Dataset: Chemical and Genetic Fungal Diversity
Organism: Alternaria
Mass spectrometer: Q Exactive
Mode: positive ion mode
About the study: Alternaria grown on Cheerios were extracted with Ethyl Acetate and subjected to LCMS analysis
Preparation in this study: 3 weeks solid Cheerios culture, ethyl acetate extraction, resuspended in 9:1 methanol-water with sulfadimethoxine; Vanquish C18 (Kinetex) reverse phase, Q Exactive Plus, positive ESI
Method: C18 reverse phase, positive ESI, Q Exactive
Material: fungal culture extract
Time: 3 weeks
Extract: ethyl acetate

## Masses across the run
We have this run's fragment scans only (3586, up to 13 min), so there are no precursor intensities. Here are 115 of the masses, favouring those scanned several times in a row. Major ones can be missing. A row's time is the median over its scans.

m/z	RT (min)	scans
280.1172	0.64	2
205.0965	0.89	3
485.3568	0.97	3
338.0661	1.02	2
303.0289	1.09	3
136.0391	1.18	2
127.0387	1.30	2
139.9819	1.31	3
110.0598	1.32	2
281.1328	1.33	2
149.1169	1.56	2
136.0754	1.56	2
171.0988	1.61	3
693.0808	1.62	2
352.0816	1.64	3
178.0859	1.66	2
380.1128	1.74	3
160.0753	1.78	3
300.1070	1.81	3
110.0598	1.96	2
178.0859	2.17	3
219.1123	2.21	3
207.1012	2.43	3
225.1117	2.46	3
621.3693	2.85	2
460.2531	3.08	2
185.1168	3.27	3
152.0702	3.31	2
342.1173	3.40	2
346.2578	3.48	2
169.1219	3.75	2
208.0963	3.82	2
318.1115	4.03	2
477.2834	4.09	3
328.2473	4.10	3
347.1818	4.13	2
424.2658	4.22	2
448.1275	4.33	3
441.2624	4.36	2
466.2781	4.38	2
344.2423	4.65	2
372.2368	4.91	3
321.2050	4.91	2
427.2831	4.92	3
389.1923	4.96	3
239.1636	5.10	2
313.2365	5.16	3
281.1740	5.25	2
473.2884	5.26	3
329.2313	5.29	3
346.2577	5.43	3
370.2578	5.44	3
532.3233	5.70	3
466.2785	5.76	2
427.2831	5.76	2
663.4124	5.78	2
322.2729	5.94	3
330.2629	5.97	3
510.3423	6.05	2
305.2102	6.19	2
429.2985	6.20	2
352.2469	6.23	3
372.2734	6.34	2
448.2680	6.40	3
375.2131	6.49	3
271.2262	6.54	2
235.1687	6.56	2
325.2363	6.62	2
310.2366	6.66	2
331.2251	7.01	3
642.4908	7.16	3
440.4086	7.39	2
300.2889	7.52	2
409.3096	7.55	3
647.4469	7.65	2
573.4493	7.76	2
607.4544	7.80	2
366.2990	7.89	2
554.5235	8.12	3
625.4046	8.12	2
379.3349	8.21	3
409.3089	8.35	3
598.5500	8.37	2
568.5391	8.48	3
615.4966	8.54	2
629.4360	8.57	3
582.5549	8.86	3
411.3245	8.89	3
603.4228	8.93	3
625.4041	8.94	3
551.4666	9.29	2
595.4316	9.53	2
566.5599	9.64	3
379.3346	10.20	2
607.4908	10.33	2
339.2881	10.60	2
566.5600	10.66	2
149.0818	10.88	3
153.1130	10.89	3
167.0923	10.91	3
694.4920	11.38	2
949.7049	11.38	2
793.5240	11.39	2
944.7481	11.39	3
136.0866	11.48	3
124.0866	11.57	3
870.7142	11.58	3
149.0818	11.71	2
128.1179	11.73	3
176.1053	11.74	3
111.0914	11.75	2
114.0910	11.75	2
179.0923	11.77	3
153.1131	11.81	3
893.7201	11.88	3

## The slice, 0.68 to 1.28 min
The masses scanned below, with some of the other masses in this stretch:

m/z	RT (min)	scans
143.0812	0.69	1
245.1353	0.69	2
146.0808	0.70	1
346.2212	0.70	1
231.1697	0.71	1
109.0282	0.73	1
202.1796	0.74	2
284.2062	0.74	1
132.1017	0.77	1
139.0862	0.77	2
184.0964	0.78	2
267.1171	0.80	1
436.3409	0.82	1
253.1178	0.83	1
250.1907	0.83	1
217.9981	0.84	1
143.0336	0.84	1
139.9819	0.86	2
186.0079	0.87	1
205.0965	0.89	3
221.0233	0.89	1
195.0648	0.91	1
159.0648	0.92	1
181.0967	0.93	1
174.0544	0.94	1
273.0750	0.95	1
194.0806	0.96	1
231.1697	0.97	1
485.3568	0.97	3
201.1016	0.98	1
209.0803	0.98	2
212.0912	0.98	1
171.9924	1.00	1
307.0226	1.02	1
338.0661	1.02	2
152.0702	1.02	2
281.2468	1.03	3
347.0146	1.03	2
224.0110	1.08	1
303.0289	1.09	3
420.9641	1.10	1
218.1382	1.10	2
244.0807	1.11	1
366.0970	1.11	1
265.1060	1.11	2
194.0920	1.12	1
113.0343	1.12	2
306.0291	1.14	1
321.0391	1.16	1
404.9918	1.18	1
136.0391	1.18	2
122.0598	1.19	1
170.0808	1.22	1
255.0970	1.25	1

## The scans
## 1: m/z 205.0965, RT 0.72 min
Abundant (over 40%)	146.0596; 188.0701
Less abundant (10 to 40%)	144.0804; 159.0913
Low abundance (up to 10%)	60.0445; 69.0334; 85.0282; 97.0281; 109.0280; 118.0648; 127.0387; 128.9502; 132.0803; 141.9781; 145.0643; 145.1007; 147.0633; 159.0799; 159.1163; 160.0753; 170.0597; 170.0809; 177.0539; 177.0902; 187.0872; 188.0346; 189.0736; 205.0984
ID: The precursor loses H3N (ammonia) to 188.0701, CH2O2 (formic acid (or H2O + CO)) to 159.0913. Diagnostic: 159.0913 tryptophan immonium. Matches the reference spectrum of Tryptophan. Formula C11H12N2O2, ion [M+H]+, structure NC(Cc1c[nH]c2ccccc12)C(=O)O. Alternative with the same formula: O=C(O)CNCc1c[nH]c2ccccc12. Compound class: Organoheterocyclic compounds > Indoles and derivatives.

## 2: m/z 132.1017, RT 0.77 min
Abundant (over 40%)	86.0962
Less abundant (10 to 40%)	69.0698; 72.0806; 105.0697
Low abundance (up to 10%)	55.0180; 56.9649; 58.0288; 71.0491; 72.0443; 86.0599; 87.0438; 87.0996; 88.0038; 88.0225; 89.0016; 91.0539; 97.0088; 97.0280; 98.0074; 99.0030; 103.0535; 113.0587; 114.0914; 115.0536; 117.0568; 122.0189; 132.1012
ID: Likely formula C6H13NO2 ([M+H]+, ion C6H14NO2+). Class: Carboxylic acids and derivatives.
Chance of each structure for C6H13NO2 [M+H]+:
  0.15 Leucine, CC(C)CC(N)C(=O)O
  0.04 Isoleucine, CCC(C)C(N)C(=O)O
  0.04 Norleucine, CCCCC(N)C(=O)O
  0.77 other

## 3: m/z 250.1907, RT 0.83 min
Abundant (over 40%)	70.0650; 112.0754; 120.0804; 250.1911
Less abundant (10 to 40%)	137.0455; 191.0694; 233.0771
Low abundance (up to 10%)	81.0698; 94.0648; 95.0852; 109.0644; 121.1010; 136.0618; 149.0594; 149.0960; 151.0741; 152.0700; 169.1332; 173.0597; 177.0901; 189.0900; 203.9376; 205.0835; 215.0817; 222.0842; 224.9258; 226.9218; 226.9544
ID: Likely formula C14H23N3O ([M+H]+, ion C14H24N3O+).

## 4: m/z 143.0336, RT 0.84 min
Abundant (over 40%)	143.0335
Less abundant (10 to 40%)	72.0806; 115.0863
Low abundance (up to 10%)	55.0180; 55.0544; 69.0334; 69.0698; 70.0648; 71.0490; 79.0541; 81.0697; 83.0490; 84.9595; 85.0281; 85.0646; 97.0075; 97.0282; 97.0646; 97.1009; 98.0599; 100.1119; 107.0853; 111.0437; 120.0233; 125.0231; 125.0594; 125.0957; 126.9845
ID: Assigned ions: 125.0231 C6H5O3+, 97.0282 C5H5O2+, 71.0490 C4H7O+, 69.0334 C4H5O+, 55.0544 C4H7+. Likely formula C6H6O4 ([M+H]+, ion C6H7O4+).

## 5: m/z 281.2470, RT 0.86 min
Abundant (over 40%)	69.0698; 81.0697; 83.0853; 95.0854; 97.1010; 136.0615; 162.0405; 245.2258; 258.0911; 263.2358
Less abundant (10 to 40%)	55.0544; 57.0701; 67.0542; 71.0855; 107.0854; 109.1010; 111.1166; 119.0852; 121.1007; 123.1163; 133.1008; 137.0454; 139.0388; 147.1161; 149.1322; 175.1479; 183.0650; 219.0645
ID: Peaks explained: 83.0853 C6H11+, 69.0698 C5H9+. Composition C18H33O2+; not identified further.

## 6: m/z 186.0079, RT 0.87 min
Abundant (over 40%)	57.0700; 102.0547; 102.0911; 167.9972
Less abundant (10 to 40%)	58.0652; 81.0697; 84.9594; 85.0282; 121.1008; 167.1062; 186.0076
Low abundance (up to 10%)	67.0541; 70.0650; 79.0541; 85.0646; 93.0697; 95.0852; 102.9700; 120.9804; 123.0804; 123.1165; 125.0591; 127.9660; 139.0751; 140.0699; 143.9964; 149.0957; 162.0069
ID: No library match. No confident formula. Neutral losses: H2O to 167.9972.

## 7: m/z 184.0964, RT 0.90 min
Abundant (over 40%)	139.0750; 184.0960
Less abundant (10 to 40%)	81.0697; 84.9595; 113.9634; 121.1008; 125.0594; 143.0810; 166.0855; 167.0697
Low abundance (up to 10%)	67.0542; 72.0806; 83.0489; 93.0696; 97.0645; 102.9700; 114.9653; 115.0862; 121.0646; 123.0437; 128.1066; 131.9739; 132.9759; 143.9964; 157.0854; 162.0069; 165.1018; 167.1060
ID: Likely formula C9H13NO3 ([M+H]+, ion C9H14NO3+).
Chance of each structure for C9H13NO3 [M+H]+:
  0.19 3-Aipta, CC(=O)C1=C(O)C(C(C)C)NC1=O
  0.81 other

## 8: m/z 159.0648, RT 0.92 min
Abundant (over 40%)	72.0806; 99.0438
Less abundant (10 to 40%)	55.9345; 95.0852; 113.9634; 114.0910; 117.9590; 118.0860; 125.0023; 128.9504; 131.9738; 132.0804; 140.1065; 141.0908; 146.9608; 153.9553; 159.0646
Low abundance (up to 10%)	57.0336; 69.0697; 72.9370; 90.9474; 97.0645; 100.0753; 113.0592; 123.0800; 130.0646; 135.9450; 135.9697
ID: Likely formula C7H10O4 ([M+H]+, ion C7H11O4+). Some main peaks are unassigned, so the spectrum may be mixed.

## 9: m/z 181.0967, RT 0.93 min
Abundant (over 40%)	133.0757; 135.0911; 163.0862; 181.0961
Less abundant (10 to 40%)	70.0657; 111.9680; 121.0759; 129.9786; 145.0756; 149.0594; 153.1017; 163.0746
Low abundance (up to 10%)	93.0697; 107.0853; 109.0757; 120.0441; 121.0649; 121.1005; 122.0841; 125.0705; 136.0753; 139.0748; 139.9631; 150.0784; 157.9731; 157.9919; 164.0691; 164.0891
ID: Assigned ions: 163.0862 C9H11N2O+, 135.0911 C8H11N2+. Composition C9H13N2O2+; not identified further.

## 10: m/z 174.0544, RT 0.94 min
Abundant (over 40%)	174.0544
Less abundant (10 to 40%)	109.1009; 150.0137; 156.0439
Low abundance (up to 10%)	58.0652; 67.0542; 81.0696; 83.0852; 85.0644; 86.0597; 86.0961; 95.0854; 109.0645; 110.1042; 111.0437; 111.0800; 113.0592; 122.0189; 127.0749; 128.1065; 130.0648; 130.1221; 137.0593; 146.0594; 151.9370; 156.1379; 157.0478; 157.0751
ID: Composition C10H8NO2+; not identified further. A better scan would help confirm this.

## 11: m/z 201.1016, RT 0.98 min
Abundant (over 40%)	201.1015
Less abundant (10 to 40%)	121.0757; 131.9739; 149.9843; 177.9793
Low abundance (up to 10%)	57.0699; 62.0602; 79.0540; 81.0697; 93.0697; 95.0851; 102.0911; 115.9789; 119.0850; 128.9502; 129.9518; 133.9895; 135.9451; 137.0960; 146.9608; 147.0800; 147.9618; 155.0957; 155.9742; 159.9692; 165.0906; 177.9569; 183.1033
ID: Composition C12H13N2O+; not identified further. A better scan would help confirm this.

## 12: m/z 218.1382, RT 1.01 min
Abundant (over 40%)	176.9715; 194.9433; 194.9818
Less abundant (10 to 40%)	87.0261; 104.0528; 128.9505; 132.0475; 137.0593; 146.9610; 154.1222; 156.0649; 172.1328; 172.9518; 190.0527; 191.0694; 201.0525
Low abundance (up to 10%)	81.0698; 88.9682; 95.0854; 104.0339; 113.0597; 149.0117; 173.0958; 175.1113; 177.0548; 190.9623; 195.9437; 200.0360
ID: Assigned ions: 172.1328 C9H18NO2+, 156.0649 C7H10NO3+, 154.1222 C9H16NO+, 137.0593 C8H9O2+, 113.0597 C6H9O2+, 81.0698 C6H9+. Ion formula probably C10H20NO4+. Some main peaks are unassigned, so the spectrum may be mixed.

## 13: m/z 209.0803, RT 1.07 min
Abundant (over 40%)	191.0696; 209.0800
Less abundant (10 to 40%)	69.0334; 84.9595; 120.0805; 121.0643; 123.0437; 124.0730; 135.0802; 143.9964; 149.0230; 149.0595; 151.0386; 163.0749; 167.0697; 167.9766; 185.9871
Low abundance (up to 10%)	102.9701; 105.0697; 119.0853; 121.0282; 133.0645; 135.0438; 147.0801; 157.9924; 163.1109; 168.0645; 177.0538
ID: Fragment formulas: 191.0696 C11H11O3+, 163.0749 C10H11O2+, 149.0595 C9H9O2+, 149.0230 C8H5O3+, 123.0437 C7H7O2+, 69.0334 C4H5O+. Precursor ion composition C11H13O4+; no structure assigned.

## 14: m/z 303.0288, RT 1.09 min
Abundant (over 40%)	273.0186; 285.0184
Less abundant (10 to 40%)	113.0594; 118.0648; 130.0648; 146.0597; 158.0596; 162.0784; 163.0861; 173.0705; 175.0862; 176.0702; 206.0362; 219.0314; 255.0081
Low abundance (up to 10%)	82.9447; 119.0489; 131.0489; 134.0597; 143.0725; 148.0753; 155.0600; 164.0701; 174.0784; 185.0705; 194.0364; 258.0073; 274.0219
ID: Peaks explained: 285.0184 C12H11Cl2N2O2+, 273.0186 C11H11Cl2N2O2+, 158.0596 C10H8NO+. Likely formula C12H12Cl2N2O3 ([M+H]+, ion C12H13Cl2N2O3+).

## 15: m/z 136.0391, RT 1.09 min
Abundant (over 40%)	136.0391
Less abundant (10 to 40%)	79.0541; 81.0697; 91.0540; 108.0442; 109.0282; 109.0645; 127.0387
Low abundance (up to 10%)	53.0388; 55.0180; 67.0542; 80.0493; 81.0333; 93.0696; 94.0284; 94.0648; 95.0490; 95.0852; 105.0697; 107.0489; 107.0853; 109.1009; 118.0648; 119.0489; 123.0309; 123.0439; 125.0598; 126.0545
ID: Composition C7H6NO2+; not identified further.

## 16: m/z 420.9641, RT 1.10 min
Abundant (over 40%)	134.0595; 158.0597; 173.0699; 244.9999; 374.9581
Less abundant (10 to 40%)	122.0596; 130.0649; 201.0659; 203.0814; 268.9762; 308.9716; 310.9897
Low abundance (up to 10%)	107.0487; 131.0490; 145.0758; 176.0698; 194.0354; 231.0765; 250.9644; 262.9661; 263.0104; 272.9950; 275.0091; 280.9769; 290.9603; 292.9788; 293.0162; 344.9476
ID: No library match. Formula candidates: C14H11Cl2N2O7S+, score 0.30. Neutral losses: CH2O2 to 374.9581. Fragments with one fitting formula: 145.0758 C9H9N2+, 130.0649 C9H8N+, 122.0596 C7H8NO+, 107.0487 C7H7O+. Commonly read as 130.0649 (indole methylene), though other structures fit.

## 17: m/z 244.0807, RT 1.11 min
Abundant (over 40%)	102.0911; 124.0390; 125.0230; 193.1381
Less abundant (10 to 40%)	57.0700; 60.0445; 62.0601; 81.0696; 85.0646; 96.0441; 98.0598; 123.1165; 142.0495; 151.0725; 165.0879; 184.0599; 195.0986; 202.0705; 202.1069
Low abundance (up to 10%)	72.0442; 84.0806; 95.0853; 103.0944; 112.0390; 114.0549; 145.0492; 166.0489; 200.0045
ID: Ion formula probably C10H14NO6+.

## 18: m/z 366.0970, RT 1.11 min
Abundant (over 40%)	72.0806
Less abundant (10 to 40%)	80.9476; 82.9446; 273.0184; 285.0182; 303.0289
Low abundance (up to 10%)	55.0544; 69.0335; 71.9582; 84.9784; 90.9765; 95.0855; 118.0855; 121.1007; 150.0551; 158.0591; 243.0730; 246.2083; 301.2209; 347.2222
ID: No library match. Formula candidates: C15H21NNaO6S+, score 0.11. Fragments with one fitting formula: 72.0806 C4H10N+, 55.0544 C4H7+.

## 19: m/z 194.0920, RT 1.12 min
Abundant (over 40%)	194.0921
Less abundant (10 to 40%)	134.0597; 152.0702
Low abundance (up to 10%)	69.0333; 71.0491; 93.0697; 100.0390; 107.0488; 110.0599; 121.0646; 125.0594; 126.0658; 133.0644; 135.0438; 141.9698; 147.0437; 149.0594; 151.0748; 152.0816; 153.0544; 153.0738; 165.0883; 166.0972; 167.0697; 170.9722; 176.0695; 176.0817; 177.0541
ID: Composition C9H12N3O2+; not identified further.

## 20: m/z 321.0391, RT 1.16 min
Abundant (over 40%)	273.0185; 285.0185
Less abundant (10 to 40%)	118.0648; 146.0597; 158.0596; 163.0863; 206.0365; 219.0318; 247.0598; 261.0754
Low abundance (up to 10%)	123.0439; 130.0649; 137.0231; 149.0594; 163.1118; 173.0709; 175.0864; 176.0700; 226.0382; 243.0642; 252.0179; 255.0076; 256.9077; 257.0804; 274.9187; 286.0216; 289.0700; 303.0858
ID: Fragments: 285.0185 C12H11Cl2N2O2+, 273.0185 C11H11Cl2N2O2+, 219.0318 C11H8ClN2O+, 163.0863 C9H11N2O+, 158.0596 C10H8NO+, 146.0597 C9H8NO+. Tentatively NC(=O)c1ccc(C(O)C(CO)NC(=O)C(Cl)Cl)cc1 or a related isomer (C12H14Cl2N2O4, [M+H]+).
Chance of each structure for C12H14Cl2N2O4 [M+H]+:
  0.36 NC(=O)c1ccc(C(O)C(CO)NC(=O)C(Cl)Cl)cc1
  0.03 O=CNc1ccc(C(O)C(CO)NC(=O)C(Cl)Cl)cc1 (in silico)
  0.61 other

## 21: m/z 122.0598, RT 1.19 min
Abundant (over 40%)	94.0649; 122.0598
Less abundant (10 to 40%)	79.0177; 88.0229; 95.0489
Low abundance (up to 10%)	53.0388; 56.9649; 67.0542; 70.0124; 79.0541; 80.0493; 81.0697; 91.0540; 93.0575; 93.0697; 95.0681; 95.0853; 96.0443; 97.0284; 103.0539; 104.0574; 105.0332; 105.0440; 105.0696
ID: Fragment formulas: 95.0489 C6H7O+, 94.0649 C6H8N+, 79.0177 C5H3O+. Composition C7H8NO+; not identified further.
Chance of each structure:
  0.18 Benzamide, NC(=O)c1ccccc1 as [M+H]+
  0.07 Gabaculine, NC1C=CC=C(C(=O)O)C1 as [M+H-H2O]+
  0.03 NC=C1C=CC=CC1=O as [M+H]+
  0.03 6-aminocyclohexa-1,3-diene-1-carboxylic acid, NC1CC=CC=C1C(=O)O as [M+H-H2O]+
  0.69 other

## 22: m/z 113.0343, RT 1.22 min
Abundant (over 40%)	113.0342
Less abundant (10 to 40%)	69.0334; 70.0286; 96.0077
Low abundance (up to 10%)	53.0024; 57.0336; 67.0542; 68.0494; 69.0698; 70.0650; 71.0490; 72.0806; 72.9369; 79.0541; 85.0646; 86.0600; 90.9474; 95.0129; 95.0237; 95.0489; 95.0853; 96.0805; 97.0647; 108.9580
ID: [M+H]+ of C4H4N2O2; best candidate, uncertain: Uracil, O=c1cc[nH]c(=O)[nH]1. A better scan would help confirm this.
Chance of each structure for C4H4N2O2 [M+H]+:
  0.64 Uracil, O=c1cc[nH]c(=O)[nH]1
  0.36 other

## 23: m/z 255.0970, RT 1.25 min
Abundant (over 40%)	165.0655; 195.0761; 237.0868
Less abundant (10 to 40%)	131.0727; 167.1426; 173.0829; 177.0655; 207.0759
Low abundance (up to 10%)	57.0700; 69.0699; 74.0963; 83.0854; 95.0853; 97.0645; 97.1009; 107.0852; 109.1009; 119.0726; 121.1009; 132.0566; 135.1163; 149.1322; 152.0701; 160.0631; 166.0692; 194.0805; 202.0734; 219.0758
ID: Fragment formulas: 195.0761 C9H11N2O3+, 165.0655 C8H9N2O2+. Composition C11H15N2O5+; not identified further. Class: Benzene and substituted derivatives.

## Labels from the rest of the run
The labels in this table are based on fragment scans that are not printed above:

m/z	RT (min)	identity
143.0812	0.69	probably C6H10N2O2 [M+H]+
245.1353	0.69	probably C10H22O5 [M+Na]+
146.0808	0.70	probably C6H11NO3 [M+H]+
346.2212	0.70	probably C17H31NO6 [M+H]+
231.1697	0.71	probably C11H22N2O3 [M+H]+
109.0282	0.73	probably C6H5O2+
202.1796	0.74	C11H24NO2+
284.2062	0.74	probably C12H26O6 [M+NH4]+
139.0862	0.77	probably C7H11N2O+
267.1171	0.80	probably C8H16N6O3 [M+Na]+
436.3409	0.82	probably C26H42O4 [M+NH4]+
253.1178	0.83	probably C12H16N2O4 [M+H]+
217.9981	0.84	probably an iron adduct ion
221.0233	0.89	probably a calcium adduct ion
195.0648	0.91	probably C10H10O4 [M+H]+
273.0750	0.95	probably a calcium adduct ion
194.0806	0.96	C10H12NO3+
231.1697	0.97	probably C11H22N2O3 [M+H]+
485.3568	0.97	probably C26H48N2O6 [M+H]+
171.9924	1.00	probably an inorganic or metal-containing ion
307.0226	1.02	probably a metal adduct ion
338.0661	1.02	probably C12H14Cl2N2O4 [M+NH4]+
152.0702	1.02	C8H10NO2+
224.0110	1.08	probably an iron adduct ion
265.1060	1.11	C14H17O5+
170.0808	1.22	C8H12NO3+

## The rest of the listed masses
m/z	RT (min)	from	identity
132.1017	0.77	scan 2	probably C6H13NO2 [M+H]+
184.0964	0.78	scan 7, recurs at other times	probably C9H13NO3 [M+H]+ (perhaps background, or a peak's tail)
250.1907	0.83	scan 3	probably C14H23N3O [M+H]+
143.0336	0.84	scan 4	probably C6H6O4 [M+H]+
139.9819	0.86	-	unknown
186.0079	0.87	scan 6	unknown
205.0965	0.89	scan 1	putatively Tryptophan or an isomer, C11H12N2O2 [M+H]+
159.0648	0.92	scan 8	probably C7H10O4 [M+H]+ (the spectrum may be mixed)
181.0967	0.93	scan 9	C9H13N2O2+
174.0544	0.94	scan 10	probably C10H8NO2+
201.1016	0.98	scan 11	probably C12H13N2O+
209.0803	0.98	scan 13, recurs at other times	C11H13O4+ (perhaps background, or a peak's tail)
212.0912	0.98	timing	probably [M+NH4]+ of the molecule that gives 195.0648 (C10H10O4)
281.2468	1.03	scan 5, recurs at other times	C18H33O2+ (perhaps background, or a peak's tail)
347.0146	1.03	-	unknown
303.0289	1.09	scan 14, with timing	probably [M+H-H2O]+ of the molecule that gives 321.0391 (tentatively NC(=O)c1ccc(C(O)C(CO)NC(=O)C(Cl)Cl)cc1 or an isomer)
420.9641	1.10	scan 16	unknown
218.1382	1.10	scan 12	tentatively C10H20NO4+ (the spectrum may be mixed)
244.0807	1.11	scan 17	tentatively C10H14NO6+
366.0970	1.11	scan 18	unknown
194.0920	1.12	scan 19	C9H12N3O2+
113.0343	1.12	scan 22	tentatively Uracil, C4H4N2O2 [M+H]+
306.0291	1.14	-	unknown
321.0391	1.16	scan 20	tentatively NC(=O)c1ccc(C(O)C(CO)NC(=O)C(Cl)Cl)cc1 or an isomer, C12H14Cl2N2O4 [M+H]+
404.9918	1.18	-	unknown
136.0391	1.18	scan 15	probably C7H6NO2+
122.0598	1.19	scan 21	C7H8NO+
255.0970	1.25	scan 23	C11H15N2O5+

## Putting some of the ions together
- At 0.91 min, 2 masses probably come from one molecule, C10H10O4: 195.0648 [M+H]+ and 212.0912 [M+NH4]+.
- At 1.16 min, 2 masses probably come from one molecule, tentatively NC(=O)c1ccc(C(O)C(CO)NC(=O)C(Cl)Cl)cc1 or an isomer (C12H14Cl2N2O4): 321.0391 [M+H]+ and 303.0289 [M+H-H2O]+.